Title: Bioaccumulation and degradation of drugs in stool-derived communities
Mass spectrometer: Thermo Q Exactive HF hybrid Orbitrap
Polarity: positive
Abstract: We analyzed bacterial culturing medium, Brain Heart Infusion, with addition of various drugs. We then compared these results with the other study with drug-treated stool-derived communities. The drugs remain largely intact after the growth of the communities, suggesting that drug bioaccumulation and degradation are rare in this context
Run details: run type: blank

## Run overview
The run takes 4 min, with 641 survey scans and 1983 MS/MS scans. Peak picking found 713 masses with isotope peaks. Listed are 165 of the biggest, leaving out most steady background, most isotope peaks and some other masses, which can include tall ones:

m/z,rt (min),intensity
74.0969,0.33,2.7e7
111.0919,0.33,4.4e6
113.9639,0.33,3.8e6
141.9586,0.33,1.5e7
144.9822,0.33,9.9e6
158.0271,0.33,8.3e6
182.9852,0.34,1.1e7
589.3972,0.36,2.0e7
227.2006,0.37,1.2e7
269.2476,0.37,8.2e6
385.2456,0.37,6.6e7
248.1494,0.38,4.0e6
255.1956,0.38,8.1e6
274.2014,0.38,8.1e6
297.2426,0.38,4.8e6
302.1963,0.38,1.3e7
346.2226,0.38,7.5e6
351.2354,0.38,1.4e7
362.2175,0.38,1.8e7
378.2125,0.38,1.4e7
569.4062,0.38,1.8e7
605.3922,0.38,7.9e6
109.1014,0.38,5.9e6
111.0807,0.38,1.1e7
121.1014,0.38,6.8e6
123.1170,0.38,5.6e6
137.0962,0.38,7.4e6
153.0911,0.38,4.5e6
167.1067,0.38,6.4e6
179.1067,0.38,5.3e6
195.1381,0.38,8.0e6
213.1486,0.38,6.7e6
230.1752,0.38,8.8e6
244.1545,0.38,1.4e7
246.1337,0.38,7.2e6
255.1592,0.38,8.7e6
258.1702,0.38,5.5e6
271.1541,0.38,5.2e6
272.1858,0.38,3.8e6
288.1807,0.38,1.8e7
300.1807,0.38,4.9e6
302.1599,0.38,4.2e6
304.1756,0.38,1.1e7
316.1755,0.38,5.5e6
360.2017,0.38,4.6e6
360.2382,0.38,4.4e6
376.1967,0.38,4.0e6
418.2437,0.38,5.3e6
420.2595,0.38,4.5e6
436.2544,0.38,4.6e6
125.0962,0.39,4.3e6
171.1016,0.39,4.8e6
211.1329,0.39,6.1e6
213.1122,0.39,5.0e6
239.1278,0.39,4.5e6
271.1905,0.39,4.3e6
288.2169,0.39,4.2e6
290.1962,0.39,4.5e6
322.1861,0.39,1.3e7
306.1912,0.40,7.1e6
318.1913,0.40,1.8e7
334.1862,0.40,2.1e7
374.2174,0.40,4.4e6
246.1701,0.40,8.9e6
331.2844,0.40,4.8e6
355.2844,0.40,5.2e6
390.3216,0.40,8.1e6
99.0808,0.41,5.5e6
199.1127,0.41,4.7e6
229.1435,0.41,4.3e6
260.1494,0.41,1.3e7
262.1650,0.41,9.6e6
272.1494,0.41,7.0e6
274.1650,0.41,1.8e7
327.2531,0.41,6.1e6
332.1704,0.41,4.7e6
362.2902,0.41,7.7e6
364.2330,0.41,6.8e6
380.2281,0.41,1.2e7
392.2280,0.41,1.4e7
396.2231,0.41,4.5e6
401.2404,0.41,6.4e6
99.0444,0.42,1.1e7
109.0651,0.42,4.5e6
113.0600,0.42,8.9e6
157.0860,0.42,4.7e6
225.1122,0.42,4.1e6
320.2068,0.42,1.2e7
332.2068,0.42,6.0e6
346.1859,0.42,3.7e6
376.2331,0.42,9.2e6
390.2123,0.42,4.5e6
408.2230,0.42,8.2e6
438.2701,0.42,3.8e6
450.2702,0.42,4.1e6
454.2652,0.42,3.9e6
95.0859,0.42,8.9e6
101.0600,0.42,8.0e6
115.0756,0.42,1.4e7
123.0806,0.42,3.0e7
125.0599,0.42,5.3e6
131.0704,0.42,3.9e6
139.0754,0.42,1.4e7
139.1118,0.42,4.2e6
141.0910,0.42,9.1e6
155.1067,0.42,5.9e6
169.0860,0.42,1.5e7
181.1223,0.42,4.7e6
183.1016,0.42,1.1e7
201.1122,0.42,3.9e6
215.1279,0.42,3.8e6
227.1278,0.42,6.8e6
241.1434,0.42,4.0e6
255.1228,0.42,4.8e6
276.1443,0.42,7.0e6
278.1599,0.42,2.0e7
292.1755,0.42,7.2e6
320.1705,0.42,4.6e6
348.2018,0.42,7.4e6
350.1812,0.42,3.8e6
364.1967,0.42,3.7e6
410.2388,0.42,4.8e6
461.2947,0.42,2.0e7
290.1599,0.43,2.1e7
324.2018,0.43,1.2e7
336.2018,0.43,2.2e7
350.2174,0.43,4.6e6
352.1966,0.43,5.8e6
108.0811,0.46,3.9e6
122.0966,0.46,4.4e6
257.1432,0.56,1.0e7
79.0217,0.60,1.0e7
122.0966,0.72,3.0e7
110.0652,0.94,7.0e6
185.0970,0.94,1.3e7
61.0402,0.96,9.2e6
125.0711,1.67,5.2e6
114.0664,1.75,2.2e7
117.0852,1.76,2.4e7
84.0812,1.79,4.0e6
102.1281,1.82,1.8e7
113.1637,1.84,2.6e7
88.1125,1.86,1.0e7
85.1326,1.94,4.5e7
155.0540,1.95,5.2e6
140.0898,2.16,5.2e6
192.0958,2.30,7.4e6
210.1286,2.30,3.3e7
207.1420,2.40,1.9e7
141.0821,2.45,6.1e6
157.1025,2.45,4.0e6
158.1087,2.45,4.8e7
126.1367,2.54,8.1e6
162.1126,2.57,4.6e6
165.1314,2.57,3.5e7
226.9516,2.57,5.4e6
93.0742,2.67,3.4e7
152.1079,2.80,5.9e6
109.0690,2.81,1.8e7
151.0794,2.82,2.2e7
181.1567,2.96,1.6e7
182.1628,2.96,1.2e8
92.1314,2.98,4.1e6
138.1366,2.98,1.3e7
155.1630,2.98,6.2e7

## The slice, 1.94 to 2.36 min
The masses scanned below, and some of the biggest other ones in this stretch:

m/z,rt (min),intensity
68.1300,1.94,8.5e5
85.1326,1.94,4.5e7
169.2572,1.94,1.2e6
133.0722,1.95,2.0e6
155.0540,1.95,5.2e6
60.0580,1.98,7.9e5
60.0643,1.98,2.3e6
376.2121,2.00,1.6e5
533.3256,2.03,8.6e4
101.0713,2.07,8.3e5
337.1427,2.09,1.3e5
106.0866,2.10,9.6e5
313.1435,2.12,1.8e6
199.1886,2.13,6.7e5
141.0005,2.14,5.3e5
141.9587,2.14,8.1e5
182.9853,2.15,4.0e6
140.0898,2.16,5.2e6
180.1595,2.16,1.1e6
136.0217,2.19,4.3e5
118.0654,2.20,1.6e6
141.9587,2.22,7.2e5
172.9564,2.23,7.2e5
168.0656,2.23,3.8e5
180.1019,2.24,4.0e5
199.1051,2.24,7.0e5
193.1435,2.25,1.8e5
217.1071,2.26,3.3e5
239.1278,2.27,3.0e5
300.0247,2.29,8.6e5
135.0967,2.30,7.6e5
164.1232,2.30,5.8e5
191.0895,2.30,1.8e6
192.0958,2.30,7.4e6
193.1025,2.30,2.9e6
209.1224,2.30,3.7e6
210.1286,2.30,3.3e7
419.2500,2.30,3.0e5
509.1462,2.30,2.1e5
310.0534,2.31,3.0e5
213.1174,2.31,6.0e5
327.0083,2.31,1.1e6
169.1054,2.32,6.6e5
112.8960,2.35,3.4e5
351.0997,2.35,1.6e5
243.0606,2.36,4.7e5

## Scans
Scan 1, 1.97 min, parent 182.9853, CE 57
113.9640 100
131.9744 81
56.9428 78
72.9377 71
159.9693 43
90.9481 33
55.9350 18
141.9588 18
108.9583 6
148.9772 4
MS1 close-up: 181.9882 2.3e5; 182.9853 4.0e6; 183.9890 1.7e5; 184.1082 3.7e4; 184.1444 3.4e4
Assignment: Likely inorganic or metal-containing ion. Confidence 0.80.

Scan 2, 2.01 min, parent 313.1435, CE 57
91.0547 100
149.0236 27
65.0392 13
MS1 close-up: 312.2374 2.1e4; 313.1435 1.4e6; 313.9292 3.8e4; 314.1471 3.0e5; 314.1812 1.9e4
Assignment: [M+H]+ of C19H20O4; probably Benzyl butyl phthalate, CCCCOC(=O)c1ccccc1C(=O)OCc1ccccc1 or a near isomer. Confidence 0.85. Likely class: Benzene and substituted derivatives.
Peaks:
  m/z 149.0236 C8H5O3+
  m/z 91.0547 C7H7+
  m/z 65.0392 C5H5+

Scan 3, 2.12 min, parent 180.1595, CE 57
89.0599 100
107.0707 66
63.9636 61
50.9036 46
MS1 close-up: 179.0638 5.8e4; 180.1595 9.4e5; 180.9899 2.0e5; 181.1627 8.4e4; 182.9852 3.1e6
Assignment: Best ion formula, uncertain: C8H22NO3+. Confidence 0.76.
Peaks:
  m/z 107.0707 C4H11O3+ loss of C4H11N
  m/z 89.0599 C4H9O2+

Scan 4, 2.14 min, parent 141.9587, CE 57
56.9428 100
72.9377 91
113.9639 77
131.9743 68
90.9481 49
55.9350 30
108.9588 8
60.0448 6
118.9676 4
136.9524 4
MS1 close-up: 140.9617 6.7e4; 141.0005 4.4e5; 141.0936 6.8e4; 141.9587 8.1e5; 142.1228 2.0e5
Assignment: Likely inorganic or metal-containing ion. Confidence 0.80.

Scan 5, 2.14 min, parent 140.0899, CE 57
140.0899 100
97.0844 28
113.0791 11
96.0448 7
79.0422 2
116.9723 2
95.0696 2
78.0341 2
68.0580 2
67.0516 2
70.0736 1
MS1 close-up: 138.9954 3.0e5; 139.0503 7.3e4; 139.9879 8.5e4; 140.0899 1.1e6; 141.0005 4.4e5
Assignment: Neutral losses: HCN to 113.0791, HNCO to 97.0844.

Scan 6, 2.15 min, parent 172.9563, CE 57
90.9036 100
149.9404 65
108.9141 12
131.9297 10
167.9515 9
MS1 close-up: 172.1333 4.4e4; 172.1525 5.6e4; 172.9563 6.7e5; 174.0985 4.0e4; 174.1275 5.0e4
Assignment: Likely inorganic or metal-containing ion. Confidence 0.80.

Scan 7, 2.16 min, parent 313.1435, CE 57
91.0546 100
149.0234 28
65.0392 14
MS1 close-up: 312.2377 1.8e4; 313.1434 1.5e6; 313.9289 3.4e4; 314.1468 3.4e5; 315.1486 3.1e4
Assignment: [M+H]+ of C19H20O4; probably Benzyl butyl phthalate, CCCCOC(=O)c1ccccc1C(=O)OCc1ccccc1 or a near isomer. Confidence 0.85. Likely class: Benzene and substituted derivatives.
Peaks:
  m/z 149.0234 C8H5O3+
  m/z 91.0546 C7H7+
  m/z 65.0392 C5H5+

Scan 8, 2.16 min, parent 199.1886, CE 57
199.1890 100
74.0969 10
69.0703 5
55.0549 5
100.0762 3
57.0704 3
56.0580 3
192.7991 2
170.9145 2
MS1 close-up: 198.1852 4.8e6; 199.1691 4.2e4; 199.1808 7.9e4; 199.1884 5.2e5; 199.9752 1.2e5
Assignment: Tentatively Azacyclotridecan-2-one, O=C1CCCCCCCCCCCN1 (C12H23NO, [M+H]+). The selected precursor is its M+1 isotope peak. Confidence 0.51.

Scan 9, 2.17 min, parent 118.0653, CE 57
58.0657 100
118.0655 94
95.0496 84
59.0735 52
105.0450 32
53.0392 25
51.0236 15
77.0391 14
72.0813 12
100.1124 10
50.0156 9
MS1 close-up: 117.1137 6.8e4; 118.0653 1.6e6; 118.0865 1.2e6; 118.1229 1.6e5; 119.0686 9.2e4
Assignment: Composition C8H8N+; not identified further.

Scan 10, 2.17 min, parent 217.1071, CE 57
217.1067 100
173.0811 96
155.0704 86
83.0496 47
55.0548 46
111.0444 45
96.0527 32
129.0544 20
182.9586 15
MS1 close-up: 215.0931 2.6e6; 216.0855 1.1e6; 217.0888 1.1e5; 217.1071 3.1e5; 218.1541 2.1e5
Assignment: Likely formula C10H16O5 ([M+H]+, ion C10H17O5+). Confidence 0.79.
Peaks:
  m/z 217.1067 C10H17O5+ precursor
  m/z 173.0811 C8H13O4+ loss of C2H4O
  m/z 155.0704 C8H11O3+ loss of C2H6O2
  m/z 129.0544 C6H9O3+ loss of C4H8O2
  m/z 111.0444 C6H7O2+
  m/z 83.0496 C5H7O+
  m/z 55.0548 C4H7+

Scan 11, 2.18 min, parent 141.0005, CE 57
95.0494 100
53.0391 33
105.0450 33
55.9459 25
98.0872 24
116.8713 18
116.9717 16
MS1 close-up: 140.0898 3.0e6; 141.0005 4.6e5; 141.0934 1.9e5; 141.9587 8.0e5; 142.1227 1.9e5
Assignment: Composition C6H5O2S+; not identified further. This scan alone may not settle the call. Much of the strong signal is not assigned to this ion.

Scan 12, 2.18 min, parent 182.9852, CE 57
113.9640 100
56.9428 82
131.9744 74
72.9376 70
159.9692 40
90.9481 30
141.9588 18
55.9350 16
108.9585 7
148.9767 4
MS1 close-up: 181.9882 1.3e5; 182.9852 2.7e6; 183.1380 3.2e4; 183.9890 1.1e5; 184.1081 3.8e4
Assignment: Likely inorganic or metal-containing ion. Confidence 0.80.

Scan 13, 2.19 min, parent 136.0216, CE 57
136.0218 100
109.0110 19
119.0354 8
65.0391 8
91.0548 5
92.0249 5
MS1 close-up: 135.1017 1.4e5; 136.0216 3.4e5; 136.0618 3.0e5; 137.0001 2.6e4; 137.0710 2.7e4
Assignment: Best ion formula, uncertain: C7H6NS+. Confidence 0.87. The spectrum may be mixed.
Peaks:
  m/z 136.0218 C7H6NS+ precursor
  m/z 109.0110 C6H5S+ loss of HCN
  m/z 65.0391 C5H5+ loss of C2HNS

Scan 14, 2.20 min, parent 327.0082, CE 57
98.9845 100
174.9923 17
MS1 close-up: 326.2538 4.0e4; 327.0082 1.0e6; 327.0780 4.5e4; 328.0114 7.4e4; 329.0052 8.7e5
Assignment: Best ion formula, uncertain: C9H19Cl3O4P+. Confidence 0.80.
Chance of each structure for C9H18Cl3O4P [M+H]+:
  Tris(2-chloropropyl) phosphate, CC(Cl)COP(=O)(OCC(C)Cl)OCC(C)Cl 0.39
  Tris(1-chloro-2-propyl)phosphate, CC(CCl)OP(=O)(OC(C)CCl)OC(C)CCl 0.17
  bis(1-chloropropan-2-yl) 2-chloropropyl phosphate, CC(Cl)COP(=O)(OC(C)CCl)OC(C)CCl 0.06
  1-chloropropan-2-yl bis(2-chloropropyl) phosphate, CC(Cl)COP(=O)(OCC(C)Cl)OC(C)CCl 0.04
  Tris(3-chloropropyl) phosphate, O=P(OCCCCl)(OCCCCl)OCCCCl 0.04
  something else 0.30

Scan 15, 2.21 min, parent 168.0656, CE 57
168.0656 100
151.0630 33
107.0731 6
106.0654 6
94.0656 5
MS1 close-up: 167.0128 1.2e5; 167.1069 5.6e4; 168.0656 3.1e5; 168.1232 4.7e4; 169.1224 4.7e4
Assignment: Likely formula C8H9NO3 ([M+H]+, ion C8H10NO3+). Confidence 0.76.
Peaks:
  m/z 168.0656 C8H10NO3+ precursor
  m/z 151.0630 C8H9NO2+•
  m/z 107.0731 C7H9N+•
  m/z 106.0654 C7H8N+ loss of CH2O3
  m/z 94.0656 C6H8N+ loss of C2H2O3
Chance of each structure for C8H9NO3 [M+H]+:
  Cc1cc(NO)cc(C(=O)O)c1 (in silico) 0.07
  3,5-dimethyl-1-oxidopyridin-1-ium-4-carboxylic acid, Cc1c[n+]([O-])cc(C)c1C(=O)O 0.05
  something else 0.88

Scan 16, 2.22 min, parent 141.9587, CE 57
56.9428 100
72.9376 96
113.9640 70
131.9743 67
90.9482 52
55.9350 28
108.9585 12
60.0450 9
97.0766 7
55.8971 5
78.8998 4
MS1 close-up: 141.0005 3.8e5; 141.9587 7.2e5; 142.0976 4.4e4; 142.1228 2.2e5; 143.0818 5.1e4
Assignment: Likely inorganic or metal-containing ion. Confidence 0.80.

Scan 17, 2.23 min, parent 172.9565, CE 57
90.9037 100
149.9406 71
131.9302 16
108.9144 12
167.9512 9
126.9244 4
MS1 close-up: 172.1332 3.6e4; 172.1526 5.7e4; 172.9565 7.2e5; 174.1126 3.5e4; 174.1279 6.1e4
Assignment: Likely inorganic or metal-containing ion. Confidence 0.80.

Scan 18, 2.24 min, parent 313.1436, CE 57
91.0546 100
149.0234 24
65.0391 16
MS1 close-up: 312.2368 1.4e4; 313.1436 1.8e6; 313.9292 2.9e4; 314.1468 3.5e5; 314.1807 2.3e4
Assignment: [M+H]+ of C19H20O4; probably Benzyl butyl phthalate, CCCCOC(=O)c1ccccc1C(=O)OCc1ccccc1 or a near isomer. Confidence 0.85. Likely class: Benzene and substituted derivatives.
Peaks:
  m/z 149.0234 C8H5O3+
  m/z 91.0546 C7H7+
  m/z 65.0391 C5H5+

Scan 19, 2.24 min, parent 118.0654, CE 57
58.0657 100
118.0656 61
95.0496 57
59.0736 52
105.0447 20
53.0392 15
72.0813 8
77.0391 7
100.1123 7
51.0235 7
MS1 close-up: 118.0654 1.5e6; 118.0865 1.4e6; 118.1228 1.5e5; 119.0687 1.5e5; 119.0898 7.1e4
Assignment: Composition C8H8N+; not identified further. The spectrum may be mixed.

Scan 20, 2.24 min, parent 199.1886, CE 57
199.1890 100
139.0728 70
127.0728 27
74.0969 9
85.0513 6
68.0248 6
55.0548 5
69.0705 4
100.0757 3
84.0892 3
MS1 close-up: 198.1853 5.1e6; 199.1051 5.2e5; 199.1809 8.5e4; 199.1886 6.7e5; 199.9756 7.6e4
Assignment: Best ion formula, uncertain: C12H24NO+. The selected precursor is its M+1 isotope peak. The spectrum may be mixed.

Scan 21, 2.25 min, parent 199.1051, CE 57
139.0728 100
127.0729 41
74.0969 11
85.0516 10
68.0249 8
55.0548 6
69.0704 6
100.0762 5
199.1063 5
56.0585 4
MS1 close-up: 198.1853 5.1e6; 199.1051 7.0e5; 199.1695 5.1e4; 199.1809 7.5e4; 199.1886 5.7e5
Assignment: Best ion formula, uncertain: C5H11N8O+. Confidence 0.64. The spectrum may be mixed.
Chance of each structure for C5H10N8O [M+H]+:
  NC(=O)NCNc1nc(N)nc(N)n1 (in silico) 0.16
  something else 0.84

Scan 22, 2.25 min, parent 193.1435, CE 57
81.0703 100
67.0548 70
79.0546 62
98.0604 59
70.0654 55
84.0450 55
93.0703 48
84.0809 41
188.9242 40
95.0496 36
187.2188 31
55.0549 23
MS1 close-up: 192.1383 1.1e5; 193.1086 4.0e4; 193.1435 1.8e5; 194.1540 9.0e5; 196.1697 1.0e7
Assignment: Small ions: 84.0809 C5H10N+, 70.0654 C4H8N+. Possible markers: 84.0809 (lysine or pipecolate immonium), 70.0654 (proline immonium).

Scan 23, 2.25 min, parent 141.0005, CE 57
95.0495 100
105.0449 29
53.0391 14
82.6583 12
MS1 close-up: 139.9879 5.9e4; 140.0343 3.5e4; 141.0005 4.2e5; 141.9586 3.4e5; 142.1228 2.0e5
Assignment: Composition C6H5O2S+; not identified further. This scan alone may not settle the call. Much of the strong signal is not assigned to this ion.

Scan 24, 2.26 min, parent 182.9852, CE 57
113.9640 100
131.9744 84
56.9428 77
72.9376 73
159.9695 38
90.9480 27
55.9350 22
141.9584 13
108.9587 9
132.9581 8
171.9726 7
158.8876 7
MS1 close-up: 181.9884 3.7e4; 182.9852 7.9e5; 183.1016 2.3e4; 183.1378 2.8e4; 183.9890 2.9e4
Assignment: Likely inorganic or metal-containing ion. Confidence 0.80.

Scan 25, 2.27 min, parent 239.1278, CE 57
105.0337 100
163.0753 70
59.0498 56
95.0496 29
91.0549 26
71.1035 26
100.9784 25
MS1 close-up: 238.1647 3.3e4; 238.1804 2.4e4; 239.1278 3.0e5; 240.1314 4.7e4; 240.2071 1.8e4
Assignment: Likely formula C13H18O4 ([M+H]+, ion C13H19O4+). Confidence 0.95.
Peaks:
  m/z 163.0753 C10H11O2+ loss of C3H8O2
  m/z 105.0337 C7H5O+
  m/z 95.0496 C6H7O+
  m/z 91.0549 C7H7+
  m/z 59.0498 C3H7O+
Chance of each structure for C13H18O4 [M+H]+:
  2-[2-(2-methoxyethoxy)ethoxy]-1-phenylethanone, COCCOCCOCC(=O)c1ccccc1 0.14
  1-(2-hydroxypropoxy)propan-2-yl benzoate, CC(O)COCC(C)OC(=O)c1ccccc1 0.09
  something else 0.77

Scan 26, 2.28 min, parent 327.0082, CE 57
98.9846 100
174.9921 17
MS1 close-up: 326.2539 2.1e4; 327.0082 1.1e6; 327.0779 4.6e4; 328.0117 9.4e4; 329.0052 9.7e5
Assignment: Best ion formula, uncertain: C9H19Cl3O4P+. Confidence 0.88. Likely class: Organic phosphoric acids and derivatives.

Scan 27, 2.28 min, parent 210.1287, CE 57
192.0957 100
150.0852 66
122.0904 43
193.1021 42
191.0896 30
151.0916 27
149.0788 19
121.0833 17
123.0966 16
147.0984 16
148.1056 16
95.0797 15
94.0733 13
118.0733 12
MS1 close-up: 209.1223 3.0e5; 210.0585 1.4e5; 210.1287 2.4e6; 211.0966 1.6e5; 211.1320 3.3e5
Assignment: Neutral losses: NH3 to 193.1021.

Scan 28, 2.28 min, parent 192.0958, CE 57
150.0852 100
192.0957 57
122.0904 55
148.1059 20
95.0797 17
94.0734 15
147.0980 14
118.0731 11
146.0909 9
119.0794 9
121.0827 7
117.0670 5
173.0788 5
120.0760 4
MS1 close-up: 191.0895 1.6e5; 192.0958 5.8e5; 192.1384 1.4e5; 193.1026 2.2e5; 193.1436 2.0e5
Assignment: Neutral losses: C2H2O to 150.0852, CO2 to 148.1059.

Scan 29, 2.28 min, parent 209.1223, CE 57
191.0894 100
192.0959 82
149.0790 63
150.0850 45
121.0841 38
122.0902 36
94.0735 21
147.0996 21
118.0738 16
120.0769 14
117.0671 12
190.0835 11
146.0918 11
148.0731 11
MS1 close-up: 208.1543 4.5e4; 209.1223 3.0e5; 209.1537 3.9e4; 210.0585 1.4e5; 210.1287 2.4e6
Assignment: Neutral losses: NH3 to 192.0959.

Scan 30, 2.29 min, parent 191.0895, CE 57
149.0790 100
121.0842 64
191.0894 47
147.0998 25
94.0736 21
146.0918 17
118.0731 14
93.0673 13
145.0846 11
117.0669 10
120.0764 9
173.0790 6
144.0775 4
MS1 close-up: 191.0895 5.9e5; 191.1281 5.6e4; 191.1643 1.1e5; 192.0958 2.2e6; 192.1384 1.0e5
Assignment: Neutral losses: C2H2O to 149.0790, CO2 to 147.0998, CH2O2 to 145.0846.

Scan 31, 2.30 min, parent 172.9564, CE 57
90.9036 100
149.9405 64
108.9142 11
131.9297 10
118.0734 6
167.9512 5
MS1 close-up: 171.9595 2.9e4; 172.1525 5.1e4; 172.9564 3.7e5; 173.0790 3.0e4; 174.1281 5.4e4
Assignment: Likely inorganic or metal-containing ion. Confidence 0.80.

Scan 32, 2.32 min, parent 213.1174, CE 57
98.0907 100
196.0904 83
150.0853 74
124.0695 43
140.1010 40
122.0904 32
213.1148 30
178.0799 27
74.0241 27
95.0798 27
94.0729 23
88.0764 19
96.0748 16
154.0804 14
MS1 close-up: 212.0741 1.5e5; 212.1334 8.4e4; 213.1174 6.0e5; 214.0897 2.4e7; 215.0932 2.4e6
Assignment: Neutral losses: NH3 to 196.0904, H2O + NH3 to 178.0799.

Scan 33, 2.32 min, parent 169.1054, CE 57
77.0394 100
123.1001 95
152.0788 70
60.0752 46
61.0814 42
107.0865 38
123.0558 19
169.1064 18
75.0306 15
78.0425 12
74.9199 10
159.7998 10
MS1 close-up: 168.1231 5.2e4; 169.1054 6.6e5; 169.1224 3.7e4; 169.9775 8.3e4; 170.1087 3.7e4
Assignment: Neutral losses: NH3 to 152.0788, CH2O2 to 123.1001.

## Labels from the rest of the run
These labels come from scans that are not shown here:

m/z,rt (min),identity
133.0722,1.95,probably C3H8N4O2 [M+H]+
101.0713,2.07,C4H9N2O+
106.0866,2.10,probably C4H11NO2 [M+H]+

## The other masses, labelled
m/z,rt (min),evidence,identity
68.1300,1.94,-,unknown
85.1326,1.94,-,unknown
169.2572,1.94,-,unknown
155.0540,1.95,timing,probably [M+Na]+ of the molecule that gives 133.0722 (C3H8N4O2)
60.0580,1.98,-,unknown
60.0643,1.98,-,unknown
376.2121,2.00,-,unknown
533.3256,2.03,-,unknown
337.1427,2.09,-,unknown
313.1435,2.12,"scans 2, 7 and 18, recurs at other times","likely Benzyl butyl phthalate or an isomer, C19H20O4 [M+H]+, usually a lab contaminant (perhaps background, or a peak's tail)"
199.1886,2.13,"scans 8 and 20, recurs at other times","perhaps an isotope peak of C12H24NO+ (perhaps background, or a peak's tail)"
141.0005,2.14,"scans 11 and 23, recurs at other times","probably C6H5O2S+ (the spectrum may be mixed) (perhaps background, or a peak's tail)"
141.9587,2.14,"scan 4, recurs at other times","probably an inorganic or metal-containing ion (perhaps background, or a peak's tail)"
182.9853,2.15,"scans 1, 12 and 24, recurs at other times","probably an inorganic or metal-containing ion (perhaps background, or a peak's tail)"
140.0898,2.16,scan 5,unknown
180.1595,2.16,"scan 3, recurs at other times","tentatively C8H22NO3+ (perhaps background, or a peak's tail)"
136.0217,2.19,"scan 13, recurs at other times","tentatively C7H6NS+ (the spectrum may be mixed) (perhaps background, or a peak's tail)"
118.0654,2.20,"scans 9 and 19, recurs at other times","probably C8H8N+ (perhaps background, or a peak's tail)"
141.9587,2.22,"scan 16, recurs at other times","probably an inorganic or metal-containing ion (perhaps background, or a peak's tail)"
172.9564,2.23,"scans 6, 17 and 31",probably an inorganic or metal-containing ion
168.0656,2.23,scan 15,probably C8H9NO3 [M+H]+
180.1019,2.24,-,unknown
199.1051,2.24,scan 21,tentatively C5H11N8O+ (the spectrum may be mixed)
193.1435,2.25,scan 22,unknown
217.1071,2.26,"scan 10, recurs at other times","probably C10H16O5 [M+H]+ (perhaps background, or a peak's tail)"
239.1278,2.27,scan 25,probably C13H18O4 [M+H]+
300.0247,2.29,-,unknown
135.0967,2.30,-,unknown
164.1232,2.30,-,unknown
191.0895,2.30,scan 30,unknown
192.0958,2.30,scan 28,unknown
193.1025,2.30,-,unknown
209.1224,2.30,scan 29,unknown
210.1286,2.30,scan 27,unknown
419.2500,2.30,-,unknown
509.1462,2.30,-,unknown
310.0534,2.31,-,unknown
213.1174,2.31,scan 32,unknown
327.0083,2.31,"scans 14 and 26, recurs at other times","tentatively C9H19Cl3O4P+ (perhaps background, or a peak's tail)"
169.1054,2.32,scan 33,unknown
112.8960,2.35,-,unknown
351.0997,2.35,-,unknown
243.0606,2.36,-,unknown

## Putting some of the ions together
- At 1.95 min, 2 masses probably come from one molecule, C3H8N4O2: 133.0722 [M+H]+ and 155.0540 [M+Na]+.